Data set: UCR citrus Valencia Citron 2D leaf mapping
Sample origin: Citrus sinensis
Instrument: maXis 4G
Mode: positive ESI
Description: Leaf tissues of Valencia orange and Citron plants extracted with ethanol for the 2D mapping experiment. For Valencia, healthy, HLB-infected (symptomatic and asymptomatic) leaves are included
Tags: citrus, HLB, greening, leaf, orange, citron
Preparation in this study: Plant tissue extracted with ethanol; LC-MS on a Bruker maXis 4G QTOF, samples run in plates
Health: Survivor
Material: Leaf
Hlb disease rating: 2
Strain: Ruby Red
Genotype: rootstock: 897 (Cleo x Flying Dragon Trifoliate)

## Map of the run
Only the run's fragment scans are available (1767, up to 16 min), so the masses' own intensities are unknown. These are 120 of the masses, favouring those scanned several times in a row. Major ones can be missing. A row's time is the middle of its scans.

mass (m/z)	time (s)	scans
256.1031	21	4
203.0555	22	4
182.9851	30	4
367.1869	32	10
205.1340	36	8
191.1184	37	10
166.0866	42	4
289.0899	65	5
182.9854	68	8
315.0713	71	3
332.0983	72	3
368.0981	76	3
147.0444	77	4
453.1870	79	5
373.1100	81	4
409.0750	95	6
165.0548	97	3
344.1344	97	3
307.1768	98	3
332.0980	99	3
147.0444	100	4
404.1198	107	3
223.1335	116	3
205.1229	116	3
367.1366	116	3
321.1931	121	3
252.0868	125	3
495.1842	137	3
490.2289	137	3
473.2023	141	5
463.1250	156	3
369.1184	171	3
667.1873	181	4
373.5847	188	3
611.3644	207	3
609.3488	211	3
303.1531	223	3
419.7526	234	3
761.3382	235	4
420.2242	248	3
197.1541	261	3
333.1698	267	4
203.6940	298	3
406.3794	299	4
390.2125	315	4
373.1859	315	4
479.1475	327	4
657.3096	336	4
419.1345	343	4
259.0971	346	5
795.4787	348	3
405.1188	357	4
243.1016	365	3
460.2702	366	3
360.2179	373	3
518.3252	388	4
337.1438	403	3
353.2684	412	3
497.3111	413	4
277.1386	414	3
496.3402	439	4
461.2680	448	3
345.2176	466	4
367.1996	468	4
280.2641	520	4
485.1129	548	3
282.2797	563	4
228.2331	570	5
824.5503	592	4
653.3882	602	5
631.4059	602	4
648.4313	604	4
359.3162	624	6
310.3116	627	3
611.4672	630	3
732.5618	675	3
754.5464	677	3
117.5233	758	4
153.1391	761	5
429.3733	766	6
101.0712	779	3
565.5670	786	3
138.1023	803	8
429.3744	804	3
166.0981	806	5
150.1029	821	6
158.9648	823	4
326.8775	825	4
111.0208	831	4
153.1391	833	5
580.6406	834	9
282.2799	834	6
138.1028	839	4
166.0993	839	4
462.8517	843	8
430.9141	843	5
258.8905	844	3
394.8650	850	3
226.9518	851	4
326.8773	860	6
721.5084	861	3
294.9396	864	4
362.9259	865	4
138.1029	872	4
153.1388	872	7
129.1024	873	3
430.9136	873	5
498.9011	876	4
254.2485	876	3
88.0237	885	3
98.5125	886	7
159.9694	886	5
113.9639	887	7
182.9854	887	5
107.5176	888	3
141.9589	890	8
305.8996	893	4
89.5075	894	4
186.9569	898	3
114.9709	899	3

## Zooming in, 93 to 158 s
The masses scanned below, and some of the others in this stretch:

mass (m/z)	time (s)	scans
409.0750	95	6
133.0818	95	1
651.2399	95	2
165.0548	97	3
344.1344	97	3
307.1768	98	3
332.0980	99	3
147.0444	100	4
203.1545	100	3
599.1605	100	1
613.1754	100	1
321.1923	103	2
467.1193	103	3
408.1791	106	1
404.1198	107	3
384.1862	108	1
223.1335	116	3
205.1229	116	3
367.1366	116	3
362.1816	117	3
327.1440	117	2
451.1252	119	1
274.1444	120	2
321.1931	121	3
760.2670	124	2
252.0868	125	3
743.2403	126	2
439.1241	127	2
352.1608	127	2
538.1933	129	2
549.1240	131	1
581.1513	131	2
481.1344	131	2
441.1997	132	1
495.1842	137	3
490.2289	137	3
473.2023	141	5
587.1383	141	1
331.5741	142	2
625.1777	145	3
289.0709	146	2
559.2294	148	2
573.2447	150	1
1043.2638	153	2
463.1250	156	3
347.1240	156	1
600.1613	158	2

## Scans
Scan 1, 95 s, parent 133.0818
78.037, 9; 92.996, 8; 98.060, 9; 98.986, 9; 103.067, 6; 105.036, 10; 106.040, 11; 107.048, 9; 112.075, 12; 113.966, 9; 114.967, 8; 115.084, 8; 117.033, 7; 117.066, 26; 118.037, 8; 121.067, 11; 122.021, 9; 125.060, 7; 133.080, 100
No confident formula. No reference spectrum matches.

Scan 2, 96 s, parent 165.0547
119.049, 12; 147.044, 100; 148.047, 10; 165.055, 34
Composition C9H9O3+; not identified further. (p = 1.00). Likely class: Cinnamic acids and derivatives.
Peak assignments: 165.055 = C9H9O3+ (precursor) | 147.044 = C9H7O2+ (loss of H2O) | 119.049 = C8H7O+ (loss of CH2O2)

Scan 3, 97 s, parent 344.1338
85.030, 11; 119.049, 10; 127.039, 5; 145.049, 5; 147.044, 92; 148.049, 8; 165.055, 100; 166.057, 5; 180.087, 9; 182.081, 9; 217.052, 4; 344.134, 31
C15H22NO8+; most likely C15H18O8 as [M+NH4]+. No structure assigned. (p = 0.96).
Peak assignments: 344.134 = C15H22NO8+ (precursor) | 182.081 = C9H12NO3+ (loss of C6H10O5) | 180.087 = C6H14NO5+ (loss of C9H8O3) | 165.055 = C9H9O3+ (loss of C6H13NO5) | 147.044 = C9H7O2+ (loss of C6H15NO6) | 127.039 = C6H7O3+ | 119.049 = C8H7O+

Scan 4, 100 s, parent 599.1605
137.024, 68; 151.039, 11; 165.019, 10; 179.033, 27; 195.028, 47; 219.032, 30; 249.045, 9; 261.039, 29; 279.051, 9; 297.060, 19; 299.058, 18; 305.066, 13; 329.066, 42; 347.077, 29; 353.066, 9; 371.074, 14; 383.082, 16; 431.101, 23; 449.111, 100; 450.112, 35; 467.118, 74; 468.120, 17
C26H31O16+; most likely C26H30O16 as [M+H]+. No structure assigned. (p = 0.97).
Peak assignments: 467.118 = C21H23O12+ (loss of C5H8O4) | 383.082 = C13H19O13+ | 347.077 = C17H15O8+ | 329.066 = C17H13O7+ | 305.066 = C15H13O7+ | 297.060 = C13H13O8+ | 279.051 = C13H11O7+ | 195.028 = C9H7O5+ | 179.033 = C9H7O4+ | 165.019 = C8H5O4+ | 151.039 = C8H7O3+ | 137.024 = C7H5O3+

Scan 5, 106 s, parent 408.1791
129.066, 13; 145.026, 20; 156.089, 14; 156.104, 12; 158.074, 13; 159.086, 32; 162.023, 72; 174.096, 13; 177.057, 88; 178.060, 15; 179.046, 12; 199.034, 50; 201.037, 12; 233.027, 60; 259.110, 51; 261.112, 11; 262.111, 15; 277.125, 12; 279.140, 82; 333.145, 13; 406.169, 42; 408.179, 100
Best formula C17H22FN7O4 as [M+H]+; not identified further.
Peak assignments: 408.179 = C17H23FN7O4+ (precursor) | 333.145 = C15H19N5O4+• | 262.111 = C12H13FN5O+ (loss of C5H10N2O3) | 199.034 = C5H5N5O4+• | 129.066 = C5H9N2O2+

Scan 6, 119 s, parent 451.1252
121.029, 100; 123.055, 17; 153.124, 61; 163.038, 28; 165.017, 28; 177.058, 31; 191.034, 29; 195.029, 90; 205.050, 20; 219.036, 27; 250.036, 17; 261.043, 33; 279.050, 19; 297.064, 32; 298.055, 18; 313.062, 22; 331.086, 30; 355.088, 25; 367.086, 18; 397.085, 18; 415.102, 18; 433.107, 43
C21H23O11+; most likely C21H22O11 as [M+H]+. No structure assigned.

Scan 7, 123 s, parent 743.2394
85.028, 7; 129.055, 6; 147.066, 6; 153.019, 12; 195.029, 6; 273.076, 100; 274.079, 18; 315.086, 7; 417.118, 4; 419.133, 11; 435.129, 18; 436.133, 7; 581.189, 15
C33H43O19+; most likely C33H42O19 as [M+H]+. No structure assigned. (p = 0.99).
Peak assignments: 581.189 = C27H33O14+ (loss of C6H10O5) | 435.129 = C21H23O10+ | 419.133 = C21H23O9+ | 417.118 = C21H21O9+ | 315.086 = C17H15O6+ | 273.076 = C15H13O5+ | 195.029 = C9H7O5+ | 153.019 = C7H5O4+ | 147.066 = C6H11O4+ | 129.055 = C6H9O3+ | 85.028 = C4H5O2+

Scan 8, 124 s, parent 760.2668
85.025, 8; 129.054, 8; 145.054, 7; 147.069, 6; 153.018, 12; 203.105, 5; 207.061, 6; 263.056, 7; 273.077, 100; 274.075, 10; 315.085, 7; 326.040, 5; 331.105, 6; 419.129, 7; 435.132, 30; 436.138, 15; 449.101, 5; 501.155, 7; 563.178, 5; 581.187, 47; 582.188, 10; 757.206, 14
Comes out with scan 7, and together they fit one molecule, C33H42O19, as [M+H]+ there and [M+NH4]+ here. So this ion is probably C33H46NO19+.
Peak assignments: 581.187 = C27H33O14+ (loss of C6H13NO5) | 563.178 = C27H31O13+ (loss of C6H15NO6) | 436.138 = C21H24O10+• | 273.077 = C15H13O5+ | 263.056 = C13H11O6+ | 153.018 = C7H5O4+ | 129.054 = C6H9O3+
Possible structures for C33H42O19 [M+NH4]+ (probability): CC1OC(OCC2OC(Oc3cc(O)c4c(c3)OC(c3ccc(OC5OC(CO)C(O)C(O)C5O)cc3)CC4=O)C(O)C(O)C2O)C(O)C(O)C1O: 0.16 | CC1OC(OC2C(Oc3cc(O)c4c(c3)OC(c3ccc(O)cc3)CC4=O)OC(CO)C(O)C2O)C(O)C(O)C1OC1OC(CO)C(O)C(O)C1O: 0.11 | CC1OC(OC2C(Oc3cc(O)c4c(c3)OC(c3ccc(OC5OC(CO)C(O)C(O)C5O)cc3)CC4=O)OC(CO)C(O)C2O)C(O)C(O)C1O: 0.09 | not listed: 0.64

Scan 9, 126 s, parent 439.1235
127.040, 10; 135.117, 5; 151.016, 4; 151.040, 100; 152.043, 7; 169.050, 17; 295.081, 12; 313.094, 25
C20H23O11+; most likely C20H22O11 as [M+H]+. No structure assigned. (p = 0.97).
Peak assignments: 295.081 = C14H15O7+ (loss of C6H8O4) | 169.050 = C8H9O4+ | 151.040 = C8H7O3+ | 135.117 = C10H15+ | 127.040 = C6H7O3+
Possible structures for C20H22O11 [M+H]+ (probability): COc1cc(C(=O)OCC2OC(Oc3cc(O)cc(O)c3)C(O)C(O)C2O)ccc1O: 0.24 | COc1cc(C(=O)OCC2OC(Oc3c(C)occc3=O)C(O)C(O)C2O)ccc1O (in silico): 0.15 | not listed: 0.61

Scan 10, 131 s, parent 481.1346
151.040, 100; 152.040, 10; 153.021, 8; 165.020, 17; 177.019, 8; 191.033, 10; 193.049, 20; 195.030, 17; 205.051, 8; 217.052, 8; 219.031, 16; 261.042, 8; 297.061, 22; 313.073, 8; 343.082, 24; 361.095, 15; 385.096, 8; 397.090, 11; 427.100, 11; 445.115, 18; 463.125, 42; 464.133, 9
C22H25O12+; most likely C22H24O12 as [M+H]+. No structure assigned. (p = 0.95).
Peak assignments: 463.125 = C22H23O11+ (loss of H2O) | 445.115 = C22H21O10+ (loss of 2 H2O) | 343.082 = C18H15O7+ (loss of C4H10O5) | 297.061 = C13H13O8+ (loss of C9H12O4) | 205.051 = C11H9O4+ | 195.030 = C9H7O5+ | 193.049 = C10H9O4+ | 177.019 = C9H5O4+ | 151.040 = C8H7O3+

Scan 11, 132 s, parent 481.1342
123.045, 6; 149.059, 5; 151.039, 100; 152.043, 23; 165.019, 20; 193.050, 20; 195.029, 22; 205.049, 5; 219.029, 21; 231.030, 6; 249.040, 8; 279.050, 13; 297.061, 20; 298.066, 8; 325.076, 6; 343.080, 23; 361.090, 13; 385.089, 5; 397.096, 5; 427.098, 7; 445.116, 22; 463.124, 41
C22H25O12+; most likely C22H24O12 as [M+H]+. No structure assigned. (p = 0.95).
Peak assignments: 463.124 = C22H23O11+ (loss of H2O) | 325.076 = C11H17O11+ (loss of C11H8O) | 297.061 = C13H13O8+ (loss of C9H12O4) | 279.050 = C13H11O7+ | 249.040 = C12H9O6+ | 231.030 = C12H7O5+ | 219.029 = C11H7O5+ | 205.049 = C11H9O4+ | 195.029 = C9H7O5+ | 193.050 = C10H9O4+ | 165.019 = C8H5O4+ | 151.039 = C8H7O3+ | 149.059 = C9H9O2+ | 123.045 = C7H7O2+

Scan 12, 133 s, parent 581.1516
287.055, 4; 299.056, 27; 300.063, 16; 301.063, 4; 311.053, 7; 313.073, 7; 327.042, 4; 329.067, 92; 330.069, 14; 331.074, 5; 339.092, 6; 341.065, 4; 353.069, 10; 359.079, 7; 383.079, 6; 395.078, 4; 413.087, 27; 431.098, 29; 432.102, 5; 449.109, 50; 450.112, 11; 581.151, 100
[M+H]+, C26H28O15, O=c1cc(-c2ccc(O)c(O)c2)oc2c(C3OC(CO)C(O)C(O)C3OC3OCC(O)C(O)C3O)c(O)cc(O)c12, 2''-O-beta-D-Xylopyranosylorientin [level 2] Regioisomers cannot be ruled out by MS2.
Peak assignments: 581.151 = C26H29O15+ (precursor) | 449.109 = C21H21O11+ (loss of C5H8O4) | 431.098 = C21H19O10+ (loss of C5H10O5) | 413.087 = C21H17O9+ (loss of C5H12O6) | 329.067 = C17H13O7+ | 300.063 = C16H12O6+• | 299.056 = C16H11O6+ | 287.055 = C15H11O6+

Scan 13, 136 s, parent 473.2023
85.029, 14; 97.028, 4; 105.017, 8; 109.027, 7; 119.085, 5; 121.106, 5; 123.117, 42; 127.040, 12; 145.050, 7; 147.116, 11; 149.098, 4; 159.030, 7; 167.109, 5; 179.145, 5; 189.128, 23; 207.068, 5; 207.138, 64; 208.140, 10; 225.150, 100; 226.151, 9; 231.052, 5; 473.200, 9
Composition C22H33O11+; not identified further. (p = 0.99).
Peak assignments: 473.200 = C22H33O11+ (precursor) | 225.150 = C13H21O3+ | 207.138 = C13H19O2+ | 189.128 = C13H17O+ | 159.030 = C6H7O5+ | 147.116 = C11H15+ | 145.050 = C6H9O4+ | 123.117 = C9H15+ | 97.028 = C5H5O2+ | 85.029 = C4H5O2+

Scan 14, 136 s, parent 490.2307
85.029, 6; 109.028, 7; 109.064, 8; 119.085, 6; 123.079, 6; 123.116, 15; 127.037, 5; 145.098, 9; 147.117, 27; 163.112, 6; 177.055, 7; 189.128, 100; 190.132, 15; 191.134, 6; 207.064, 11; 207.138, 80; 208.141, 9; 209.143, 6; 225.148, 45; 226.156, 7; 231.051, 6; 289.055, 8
C22H36NO11+; most likely C22H32O11 as [M+NH4]+. No structure assigned. (p = 0.96).
Peak assignments: 231.051 = C9H11O7+ | 225.148 = C13H21O3+ | 207.138 = C13H19O2+ | 189.128 = C13H17O+ | 177.055 = C10H9O3+ | 163.112 = C11H15O+ | 147.117 = C11H15+ | 119.085 = C9H11+ | 109.028 = C6H5O2+ | 85.029 = C4H5O2+

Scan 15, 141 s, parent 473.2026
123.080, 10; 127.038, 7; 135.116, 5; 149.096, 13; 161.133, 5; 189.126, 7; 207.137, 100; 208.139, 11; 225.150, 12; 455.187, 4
Appears at about the same time as scan 14, and together they fit one molecule, C22H32O11, as [M+NH4]+ there and [M+H]+ here. That would make the ion C22H33O11+.
Peak assignments: 207.137 = C13H19O2+ | 161.133 = C12H17+ | 149.096 = C10H13O+ | 127.038 = C6H7O3+

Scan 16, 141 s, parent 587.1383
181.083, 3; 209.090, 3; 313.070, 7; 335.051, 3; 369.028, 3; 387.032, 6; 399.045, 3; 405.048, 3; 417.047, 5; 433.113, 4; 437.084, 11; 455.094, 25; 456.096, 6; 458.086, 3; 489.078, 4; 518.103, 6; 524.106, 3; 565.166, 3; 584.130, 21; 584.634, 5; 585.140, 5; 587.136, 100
C26H28NaO14+; most likely C26H28O14 as [M+Na]+. No structure assigned. (p = 0.96).
Peak assignments: 587.136 = C26H28NaO14+ (precursor) | 518.103 = C22H23NaO13+• | 458.086 = C22H18O11+• | 455.094 = C21H20NaO10+ (loss of C5H8O4) | 437.084 = C21H18NaO9+ (loss of C5H10O5) | 433.113 = C21H21O10+ (loss of C5H7NaO4) | 417.047 = C19H13O11+ (loss of C7H15NaO3) | 387.032 = C16H12NaO10+ | 369.028 = C9H14NaO14+ | 313.070 = C17H13O6+ | 181.083 = C8H14NaO3+

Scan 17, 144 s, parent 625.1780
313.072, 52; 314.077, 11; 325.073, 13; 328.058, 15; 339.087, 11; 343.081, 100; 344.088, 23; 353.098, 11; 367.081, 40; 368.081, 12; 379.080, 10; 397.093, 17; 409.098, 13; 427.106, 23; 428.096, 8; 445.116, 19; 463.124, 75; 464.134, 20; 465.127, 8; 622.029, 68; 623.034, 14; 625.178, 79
Composition C28H33O16+; not identified further. (p = 1.00).
Peak assignments: 625.178 = C28H33O16+ (precursor) | 463.124 = C22H23O11+ (loss of C6H10O5) | 409.098 = C15H21O13+ | 397.093 = C21H17O8+ | 367.081 = C20H15O7+ | 343.081 = C18H15O7+ | 339.087 = C19H15O6+ | 328.058 = C17H12O7+• | 325.073 = C18H13O6+ | 313.072 = C17H13O6+

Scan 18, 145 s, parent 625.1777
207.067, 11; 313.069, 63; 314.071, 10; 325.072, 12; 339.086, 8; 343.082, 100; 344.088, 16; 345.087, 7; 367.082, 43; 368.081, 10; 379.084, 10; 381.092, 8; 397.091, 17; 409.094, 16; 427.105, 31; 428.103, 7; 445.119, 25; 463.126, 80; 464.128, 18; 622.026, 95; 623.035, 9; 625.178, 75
Composition C28H33O16+; not identified further. (p = 1.00).
Peak assignments: 625.178 = C28H33O16+ (precursor) | 463.126 = C22H23O11+ (loss of C6H10O5) | 445.119 = C15H25O15+ (loss of C13H8O) | 427.105 = C22H19O9+ (loss of C6H14O7) | 367.082 = C20H15O7+ | 343.082 = C18H15O7+ | 339.086 = C19H15O6+ | 325.072 = C18H13O6+

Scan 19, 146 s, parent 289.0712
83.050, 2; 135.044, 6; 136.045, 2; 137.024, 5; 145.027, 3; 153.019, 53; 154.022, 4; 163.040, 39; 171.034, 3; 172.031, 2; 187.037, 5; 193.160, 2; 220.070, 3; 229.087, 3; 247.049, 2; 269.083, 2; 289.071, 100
Best ion formula, uncertain: C15H13O6+. May be an in-source fragment. (p = 0.85).
Peak assignments: 289.071 = C15H13O6+ (precursor) | 163.040 = C9H7O3+ (loss of C6H6O3) | 153.019 = C7H5O4+ (loss of C8H8O2) | 137.024 = C7H5O3+ (loss of C8H8O3) | 135.044 = C8H7O2+ (loss of C7H6O4)

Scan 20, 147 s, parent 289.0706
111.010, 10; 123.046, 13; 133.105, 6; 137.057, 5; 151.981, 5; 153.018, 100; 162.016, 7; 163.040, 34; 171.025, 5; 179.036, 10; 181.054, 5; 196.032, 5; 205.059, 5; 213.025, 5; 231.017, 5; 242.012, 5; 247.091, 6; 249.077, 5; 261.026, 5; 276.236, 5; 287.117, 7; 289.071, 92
Composition C15H13O6+; not identified further. May be an in-source fragment. (p = 1.00).
Peak assignments: 289.071 = C15H13O6+ (precursor) | 163.040 = C9H7O3+ (loss of C6H6O3) | 153.018 = C7H5O4+ (loss of C8H8O2)

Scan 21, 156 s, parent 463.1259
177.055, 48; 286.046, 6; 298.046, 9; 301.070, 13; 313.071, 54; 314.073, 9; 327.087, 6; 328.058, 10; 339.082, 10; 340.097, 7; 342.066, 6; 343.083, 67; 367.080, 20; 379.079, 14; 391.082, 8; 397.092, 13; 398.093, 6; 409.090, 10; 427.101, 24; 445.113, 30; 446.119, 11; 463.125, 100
Composition C22H23O11+; not identified further. (p = 1.00).
Peak assignments: 463.125 = C22H23O11+ (precursor) | 445.113 = C22H21O10+ (loss of H2O) | 397.092 = C21H17O8+ | 391.082 = C22H15O7+ | 343.083 = C18H15O7+ (loss of C4H8O4) | 328.058 = C17H12O7+• | 327.087 = C18H15O6+ (loss of C4H8O5) | 313.071 = C17H13O6+ (loss of C5H10O5) | 301.070 = C16H13O6+ (loss of C6H10O5) | 177.055 = C10H9O3+

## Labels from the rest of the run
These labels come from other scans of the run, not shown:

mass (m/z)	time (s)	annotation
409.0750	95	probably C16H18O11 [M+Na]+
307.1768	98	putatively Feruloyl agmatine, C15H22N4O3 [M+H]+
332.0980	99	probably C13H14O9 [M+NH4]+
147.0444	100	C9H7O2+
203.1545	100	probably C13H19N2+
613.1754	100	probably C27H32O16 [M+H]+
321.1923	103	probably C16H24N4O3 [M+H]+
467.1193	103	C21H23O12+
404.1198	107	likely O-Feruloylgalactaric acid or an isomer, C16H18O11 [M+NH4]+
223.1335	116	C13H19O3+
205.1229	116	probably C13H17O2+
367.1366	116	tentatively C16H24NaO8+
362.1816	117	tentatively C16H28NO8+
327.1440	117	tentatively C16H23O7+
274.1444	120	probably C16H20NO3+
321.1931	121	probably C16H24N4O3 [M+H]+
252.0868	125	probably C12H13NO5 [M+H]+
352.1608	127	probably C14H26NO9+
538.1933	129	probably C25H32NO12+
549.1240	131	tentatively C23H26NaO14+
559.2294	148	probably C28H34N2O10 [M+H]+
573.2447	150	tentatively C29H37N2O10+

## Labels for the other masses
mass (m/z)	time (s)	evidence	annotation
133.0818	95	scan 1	unlabelled
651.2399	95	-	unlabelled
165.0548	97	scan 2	C9H9O3+
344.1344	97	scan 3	probably C15H18O8 [M+NH4]+
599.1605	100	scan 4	probably C26H30O16 [M+H]+
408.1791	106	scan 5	probably C17H22FN7O4 [M+H]+
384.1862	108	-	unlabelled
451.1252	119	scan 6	probably C21H22O11 [M+H]+
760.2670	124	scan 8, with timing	probably [M+NH4]+ of the molecule that gives 743.2403 (C33H42O19)
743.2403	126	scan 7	probably C33H42O19 [M+H]+
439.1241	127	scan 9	probably C20H22O11 [M+H]+
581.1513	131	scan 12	putatively 2''-O-beta-D-Xylopyranosylorientin or an isomer, C26H28O15 [M+H]+
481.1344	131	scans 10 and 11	probably C22H24O12 [M+H]+
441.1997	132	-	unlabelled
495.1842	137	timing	probably [M+Na]+ of the molecule that gives 490.2289 (C22H32O11)
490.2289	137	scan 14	probably C22H32O11 [M+NH4]+
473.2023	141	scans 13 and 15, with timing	probably [M+H]+ of the molecule that gives 490.2289 (C22H32O11)
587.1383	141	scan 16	probably C26H28O14 [M+Na]+
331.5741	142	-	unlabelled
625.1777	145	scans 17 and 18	C28H33O16+
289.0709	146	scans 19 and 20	tentatively C15H13O6+
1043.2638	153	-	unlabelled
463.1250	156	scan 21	C22H23O11+
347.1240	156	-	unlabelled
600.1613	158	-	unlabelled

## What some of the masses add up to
- At 126 s, 2 masses probably come from one molecule, C33H42O19: 743.2403 [M+H]+ and 760.2670 [M+NH4]+.
- At 137 s, 3 masses probably come from one molecule, C22H32O11: 490.2289 [M+NH4]+, 473.2023 [M+H]+ and 495.1842 [M+Na]+.